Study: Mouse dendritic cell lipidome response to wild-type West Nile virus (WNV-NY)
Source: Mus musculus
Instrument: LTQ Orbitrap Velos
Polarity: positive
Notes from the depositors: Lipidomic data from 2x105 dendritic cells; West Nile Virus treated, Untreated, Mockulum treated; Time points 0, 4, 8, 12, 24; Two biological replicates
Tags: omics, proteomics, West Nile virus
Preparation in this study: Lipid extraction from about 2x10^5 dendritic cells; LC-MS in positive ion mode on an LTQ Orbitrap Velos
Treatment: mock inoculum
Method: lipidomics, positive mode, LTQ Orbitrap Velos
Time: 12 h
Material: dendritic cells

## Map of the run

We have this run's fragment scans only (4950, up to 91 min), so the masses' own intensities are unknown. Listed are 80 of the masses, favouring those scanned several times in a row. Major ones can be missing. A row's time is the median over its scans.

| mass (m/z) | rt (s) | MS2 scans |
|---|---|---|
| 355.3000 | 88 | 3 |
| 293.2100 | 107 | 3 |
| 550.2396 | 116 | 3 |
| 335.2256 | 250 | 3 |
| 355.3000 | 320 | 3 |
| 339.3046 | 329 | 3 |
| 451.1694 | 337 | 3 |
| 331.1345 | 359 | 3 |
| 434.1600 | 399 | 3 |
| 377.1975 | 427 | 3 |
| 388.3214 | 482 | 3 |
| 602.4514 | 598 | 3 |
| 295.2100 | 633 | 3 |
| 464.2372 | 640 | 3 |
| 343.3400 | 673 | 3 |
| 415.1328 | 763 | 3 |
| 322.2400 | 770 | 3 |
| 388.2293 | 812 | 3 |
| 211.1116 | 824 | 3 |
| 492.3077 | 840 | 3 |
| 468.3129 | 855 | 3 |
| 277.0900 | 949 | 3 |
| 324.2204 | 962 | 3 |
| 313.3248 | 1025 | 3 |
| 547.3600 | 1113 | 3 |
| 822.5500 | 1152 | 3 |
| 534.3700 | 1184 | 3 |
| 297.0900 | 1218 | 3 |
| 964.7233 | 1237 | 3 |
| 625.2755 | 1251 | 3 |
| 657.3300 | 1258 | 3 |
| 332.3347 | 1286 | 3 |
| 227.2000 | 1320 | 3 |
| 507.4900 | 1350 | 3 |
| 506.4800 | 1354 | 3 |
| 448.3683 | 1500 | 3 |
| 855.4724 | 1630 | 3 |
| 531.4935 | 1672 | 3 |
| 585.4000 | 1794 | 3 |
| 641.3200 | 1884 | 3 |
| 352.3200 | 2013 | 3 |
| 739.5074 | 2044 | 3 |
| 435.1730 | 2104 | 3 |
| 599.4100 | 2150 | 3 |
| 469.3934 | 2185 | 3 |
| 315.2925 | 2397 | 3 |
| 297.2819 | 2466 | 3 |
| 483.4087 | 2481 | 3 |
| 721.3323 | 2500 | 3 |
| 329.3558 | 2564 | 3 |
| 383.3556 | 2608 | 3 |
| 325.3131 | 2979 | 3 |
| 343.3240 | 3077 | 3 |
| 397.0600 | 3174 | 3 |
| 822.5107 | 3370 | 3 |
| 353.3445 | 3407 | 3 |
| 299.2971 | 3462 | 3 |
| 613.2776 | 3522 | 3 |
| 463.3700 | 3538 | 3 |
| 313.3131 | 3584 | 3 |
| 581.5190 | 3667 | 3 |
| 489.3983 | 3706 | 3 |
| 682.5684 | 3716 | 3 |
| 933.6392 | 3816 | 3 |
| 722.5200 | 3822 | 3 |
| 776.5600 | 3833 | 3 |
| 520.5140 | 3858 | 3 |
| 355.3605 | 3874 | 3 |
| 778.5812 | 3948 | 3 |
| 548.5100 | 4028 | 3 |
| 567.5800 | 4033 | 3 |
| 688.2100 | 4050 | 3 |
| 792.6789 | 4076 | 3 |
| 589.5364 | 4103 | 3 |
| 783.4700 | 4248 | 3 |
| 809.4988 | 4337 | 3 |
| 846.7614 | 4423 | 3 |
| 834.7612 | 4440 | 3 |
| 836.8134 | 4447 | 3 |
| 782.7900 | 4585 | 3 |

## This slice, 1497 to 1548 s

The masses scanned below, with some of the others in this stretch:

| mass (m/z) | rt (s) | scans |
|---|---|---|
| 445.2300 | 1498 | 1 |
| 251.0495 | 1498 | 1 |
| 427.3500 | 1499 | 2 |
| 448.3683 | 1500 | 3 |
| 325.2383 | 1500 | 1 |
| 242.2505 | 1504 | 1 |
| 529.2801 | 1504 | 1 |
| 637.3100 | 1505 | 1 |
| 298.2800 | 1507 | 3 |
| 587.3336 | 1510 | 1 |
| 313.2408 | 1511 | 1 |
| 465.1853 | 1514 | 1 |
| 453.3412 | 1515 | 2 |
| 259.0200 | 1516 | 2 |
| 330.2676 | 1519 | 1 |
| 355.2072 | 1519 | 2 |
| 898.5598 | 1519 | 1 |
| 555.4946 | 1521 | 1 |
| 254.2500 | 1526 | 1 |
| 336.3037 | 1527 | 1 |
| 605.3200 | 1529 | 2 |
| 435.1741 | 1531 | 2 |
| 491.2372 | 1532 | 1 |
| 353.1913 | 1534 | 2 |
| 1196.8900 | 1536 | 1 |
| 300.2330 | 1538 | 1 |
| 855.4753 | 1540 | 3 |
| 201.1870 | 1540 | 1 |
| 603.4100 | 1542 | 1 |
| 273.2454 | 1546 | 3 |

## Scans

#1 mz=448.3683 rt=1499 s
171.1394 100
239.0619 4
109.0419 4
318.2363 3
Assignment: Tentative composition C24H50NO6+. This scan alone may not settle the call.
Fragment ions:
- 171.1394 C10H19O2+

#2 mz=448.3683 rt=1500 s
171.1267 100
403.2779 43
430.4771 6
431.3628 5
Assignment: Tentative composition C24H50NO6+. This scan alone may not settle the call.

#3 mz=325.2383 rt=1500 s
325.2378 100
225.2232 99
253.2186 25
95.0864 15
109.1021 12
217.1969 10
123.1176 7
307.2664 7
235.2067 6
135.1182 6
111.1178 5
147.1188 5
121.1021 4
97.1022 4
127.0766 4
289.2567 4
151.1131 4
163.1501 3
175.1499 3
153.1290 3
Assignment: By mass alone: 135.1182 C10H15+, 123.1176 C9H15+, 111.1178 C8H15+, 109.1021 C8H13+, 95.0864 C7H11+.

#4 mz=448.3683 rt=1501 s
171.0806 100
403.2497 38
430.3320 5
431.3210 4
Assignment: Tentative composition C24H50NO6+. This scan alone may not settle the call.

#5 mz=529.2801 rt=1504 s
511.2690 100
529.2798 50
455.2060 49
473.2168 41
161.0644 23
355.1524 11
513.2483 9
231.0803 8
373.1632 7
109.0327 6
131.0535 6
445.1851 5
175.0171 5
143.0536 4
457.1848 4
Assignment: Ranked ion formulas (unconfirmed): C27H46O6PS+, score 0.15. Neutral losses: H2O to 511.2690, C4H8 to 473.2168.

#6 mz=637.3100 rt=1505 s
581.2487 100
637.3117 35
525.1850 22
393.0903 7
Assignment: Ranked ion formulas (unconfirmed): C27H50NaO15+, score 0.38; C29H49O15+, score 0.35; C33H49O10S+, score 0.25. Neutral losses: C4H8 to 581.2487.

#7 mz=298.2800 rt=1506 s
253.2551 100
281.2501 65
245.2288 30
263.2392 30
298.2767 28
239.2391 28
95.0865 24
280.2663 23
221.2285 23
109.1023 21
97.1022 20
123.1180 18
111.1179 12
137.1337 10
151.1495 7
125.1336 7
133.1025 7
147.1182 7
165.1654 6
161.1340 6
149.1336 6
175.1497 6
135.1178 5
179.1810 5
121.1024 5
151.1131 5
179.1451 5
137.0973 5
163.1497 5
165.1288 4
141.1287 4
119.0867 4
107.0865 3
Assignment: By mass alone: 97.1022 C7H13+, 95.0865 C7H11+.

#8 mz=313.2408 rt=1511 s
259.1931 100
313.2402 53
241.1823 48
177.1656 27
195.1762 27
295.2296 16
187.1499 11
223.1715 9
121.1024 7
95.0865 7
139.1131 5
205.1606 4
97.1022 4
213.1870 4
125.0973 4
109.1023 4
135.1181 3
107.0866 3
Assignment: Tentative composition C18H33O4+.
Ranked candidates for C18H32O4 [M+H]+:
- 1,6-dioxacycloicosane-7,20-dione, O=C1CCCCCCCCCCCCC(=O)OCCCCO1: 0.22
- other: 0.78
Fragment ions:
- 313.2402 C18H33O4+ (precursor)
- 295.2296 C18H31O3+ (loss of H2O)
- 259.1931 C14H27O4+ (loss of C4H6)
- 241.1823 C14H25O3+ (loss of C4H8O)
- 223.1715 C14H23O2+ (loss of C4H10O2)
- 195.1762 C13H23O+
- 177.1656 C13H21+
- 139.1131 C9H15O+
- 121.1024 C9H13+
- 95.0865 C7H11+

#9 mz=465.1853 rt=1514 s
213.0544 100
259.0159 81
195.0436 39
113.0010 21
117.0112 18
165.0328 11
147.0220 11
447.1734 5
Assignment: Ranked ion formulas (unconfirmed): C20H35O8P2+, score 0.42.

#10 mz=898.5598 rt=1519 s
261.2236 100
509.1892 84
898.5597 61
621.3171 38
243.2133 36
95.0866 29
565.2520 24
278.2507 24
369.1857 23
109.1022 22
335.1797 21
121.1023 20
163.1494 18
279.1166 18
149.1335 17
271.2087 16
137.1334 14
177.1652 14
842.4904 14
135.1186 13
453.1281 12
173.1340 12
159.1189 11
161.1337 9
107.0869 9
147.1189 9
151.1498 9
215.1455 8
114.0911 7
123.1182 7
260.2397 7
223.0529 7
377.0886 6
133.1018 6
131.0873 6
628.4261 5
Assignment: By mass alone: 173.1340 C13H17+, 163.1494 C12H19+, 161.1337 C12H17+, 159.1189 C12H15+, 151.1498 C11H19+, 149.1335 C11H17+, 137.1334 C10H17+, 135.1186 C10H15+, 133.1018 C10H13+, 131.0873 C10H11+, 123.1182 C9H15+, 121.1023 C9H13+, 109.1022 C8H13+, 107.0869 C8H11+, 95.0866 C7H11+.

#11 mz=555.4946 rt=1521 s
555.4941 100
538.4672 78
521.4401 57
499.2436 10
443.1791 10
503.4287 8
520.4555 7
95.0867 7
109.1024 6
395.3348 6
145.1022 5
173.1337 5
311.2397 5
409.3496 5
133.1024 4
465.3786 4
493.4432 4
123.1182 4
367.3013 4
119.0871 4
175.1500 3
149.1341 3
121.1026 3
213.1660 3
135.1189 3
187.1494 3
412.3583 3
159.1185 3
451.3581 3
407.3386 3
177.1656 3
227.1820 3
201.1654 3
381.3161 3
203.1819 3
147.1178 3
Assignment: Ranked ion formulas (unconfirmed): C36H63N2O2+, score 0.80. Top candidate: [M+H]+ of C36H62N2O2. If C36H63N2O2+: fragments: 538.4672 C36H60NO2+, 520.4555 C36H58NO+, 493.4432 C35H57O+, 409.3496 C29H45O+, 395.3348 C28H43O+, 311.2397 C22H31O+, 213.1660 C16H21+, 187.1494 C14H19+, 175.1500 C13H19+, 173.1337 C13H17+, 149.1341 C11H17+, 145.1022 C11H13+, 135.1189 C10H15+, 133.1024 C10H13+, 123.1182 C9H15+, 121.1026 C9H13+, 119.0871 C9H11+, 109.1024 C8H13+, 95.0867 C7H11+. Neutral losses: NH3 to 538.4672.

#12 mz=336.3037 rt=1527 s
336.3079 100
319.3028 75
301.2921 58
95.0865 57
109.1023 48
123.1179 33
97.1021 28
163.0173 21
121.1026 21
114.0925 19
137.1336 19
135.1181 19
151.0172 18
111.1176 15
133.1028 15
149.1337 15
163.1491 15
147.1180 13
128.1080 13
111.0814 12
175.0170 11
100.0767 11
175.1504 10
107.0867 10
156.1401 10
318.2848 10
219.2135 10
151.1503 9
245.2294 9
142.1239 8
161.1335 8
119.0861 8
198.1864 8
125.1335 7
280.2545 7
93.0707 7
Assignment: By mass alone: 163.1491 C12H19+, 161.1335 C12H17+, 156.1401 C9H18NO+, 149.1337 C11H17+, 147.1180 C11H15+, 142.1239 C8H16NO+, 137.1336 C10H17+, 135.1181 C10H15+, 133.1028 C10H13+, 128.1080 C7H14NO+, 125.1335 C9H17+, 123.1179 C9H15+, 121.1026 C9H13+, 119.0861 C9H11+, 114.0925 C6H12NO+, 111.1176 C8H15+, 111.0814 C7H11O+, 109.1023 C8H13+, 107.0867 C8H11+, 100.0767 C5H10NO+, 97.1021 C7H13+, 95.0865 C7H11+, 93.0707 C7H9+.

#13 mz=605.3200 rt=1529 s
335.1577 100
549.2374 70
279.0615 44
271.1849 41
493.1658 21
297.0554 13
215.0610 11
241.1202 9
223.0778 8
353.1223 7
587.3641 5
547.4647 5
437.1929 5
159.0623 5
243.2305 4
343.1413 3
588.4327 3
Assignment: Likely Bis (2,4-di-tert-butylphenyl) pentaerythritol diphosphite, CC(C)(C)c1ccc(OP2OCC3(CO2)COP(Oc2ccc(C(C)(C)C)cc2C(C)(C)C)OC3)c(C(C)(C)C)c1 (C33H50O6P2, [M+H]+). Class: Benzene and substituted derivatives. This scan alone may not settle the call.
Ranked candidates for C33H50O6P2 [M+H]+:
- Bis (2,4-di-tert-butylphenyl) pentaerythritol diphosphite, CC(C)(C)c1ccc(OP2OCC3(CO2)COP(Oc2ccc(C(C)(C)C)cc2C(C)(C)C)OC3)c(C(C)(C)C)c1: 0.73
- other: 0.27
Fragment ions:
- 223.0778 C15H11O2+
- 215.0610 C6H17O4P2+

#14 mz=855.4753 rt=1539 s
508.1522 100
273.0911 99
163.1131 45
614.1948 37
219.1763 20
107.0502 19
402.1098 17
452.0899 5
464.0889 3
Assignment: By mass alone: 163.1131 C11H15O+, 107.0502 C7H7O+.

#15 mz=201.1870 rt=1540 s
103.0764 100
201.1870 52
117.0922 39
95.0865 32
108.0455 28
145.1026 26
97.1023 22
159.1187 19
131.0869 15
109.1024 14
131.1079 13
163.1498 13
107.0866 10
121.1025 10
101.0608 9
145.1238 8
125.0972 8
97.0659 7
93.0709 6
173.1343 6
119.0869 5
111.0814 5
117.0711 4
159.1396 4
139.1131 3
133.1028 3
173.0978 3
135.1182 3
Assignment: Likely formula C12H24O2 ([M+H]+, ion C12H25O2+). Class: Fatty Acyls.
Ranked candidates for C12H24O2 [M+H]+:
- Methyl undecanoate, CCCCCCCCCCC(=O)OC: 0.13
- Dodecanoic acid, CCCCCCCCCCCC(=O)O: 0.09
- other: 0.78
Fragment ions:
- 201.1870 C12H25O2+ (precursor)
- 145.1238 C8H17O2+ (loss of C4H8)
- 131.1079 C7H15O2+ (loss of C5H10)
- 121.1025 C9H13+
- 117.0922 C6H13O2+ (loss of C6H12)
- 109.1024 C8H13+
- 107.0866 C8H11+
- 103.0764 C5H11O2+ (loss of C7H14)
- 101.0608 C5H9O2+
- 97.1023 C7H13+
- 97.0659 C6H9O+
- 95.0865 C7H11+
- 93.0709 C7H9+

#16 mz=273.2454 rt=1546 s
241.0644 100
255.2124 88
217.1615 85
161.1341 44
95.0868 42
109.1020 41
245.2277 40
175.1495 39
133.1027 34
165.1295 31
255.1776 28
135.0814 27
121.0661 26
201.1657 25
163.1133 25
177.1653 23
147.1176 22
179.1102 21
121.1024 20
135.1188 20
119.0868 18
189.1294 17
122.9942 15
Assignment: Not annotated.

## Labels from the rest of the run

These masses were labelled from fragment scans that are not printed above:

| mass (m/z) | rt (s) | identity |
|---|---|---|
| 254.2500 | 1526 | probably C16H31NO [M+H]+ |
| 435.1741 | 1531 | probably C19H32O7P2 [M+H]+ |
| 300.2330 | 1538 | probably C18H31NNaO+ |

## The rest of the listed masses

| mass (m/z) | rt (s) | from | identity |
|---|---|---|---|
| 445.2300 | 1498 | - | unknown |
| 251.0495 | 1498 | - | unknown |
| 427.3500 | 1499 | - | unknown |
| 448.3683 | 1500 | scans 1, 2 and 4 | tentatively C24H50NO6+ |
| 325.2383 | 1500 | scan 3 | unknown |
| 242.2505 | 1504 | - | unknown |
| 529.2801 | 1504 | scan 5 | unknown |
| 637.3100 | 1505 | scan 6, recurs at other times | unknown (perhaps background, or a peak's tail) |
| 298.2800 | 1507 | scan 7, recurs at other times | unknown (perhaps background, or a peak's tail) |
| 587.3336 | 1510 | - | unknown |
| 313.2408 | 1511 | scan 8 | tentatively C18H33O4+ |
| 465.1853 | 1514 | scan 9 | unknown |
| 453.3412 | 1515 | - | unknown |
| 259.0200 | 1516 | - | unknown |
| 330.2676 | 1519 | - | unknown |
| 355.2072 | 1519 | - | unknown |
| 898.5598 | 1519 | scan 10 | unknown |
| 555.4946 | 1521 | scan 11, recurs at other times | unknown (perhaps background, or a peak's tail) |
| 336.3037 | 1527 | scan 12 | unknown |
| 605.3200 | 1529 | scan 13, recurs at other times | likely Bis (2,4-di-tert-butylphenyl) pentaerythritol diphosphite, C33H50O6P2 [M+H]+, usually a lab contaminant (perhaps background, or a peak's tail) |
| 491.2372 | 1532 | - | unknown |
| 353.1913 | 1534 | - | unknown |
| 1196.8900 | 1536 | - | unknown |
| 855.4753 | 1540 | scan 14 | unknown |
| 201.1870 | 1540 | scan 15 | probably C12H24O2 [M+H]+ |
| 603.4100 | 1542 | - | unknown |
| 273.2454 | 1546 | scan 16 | unknown |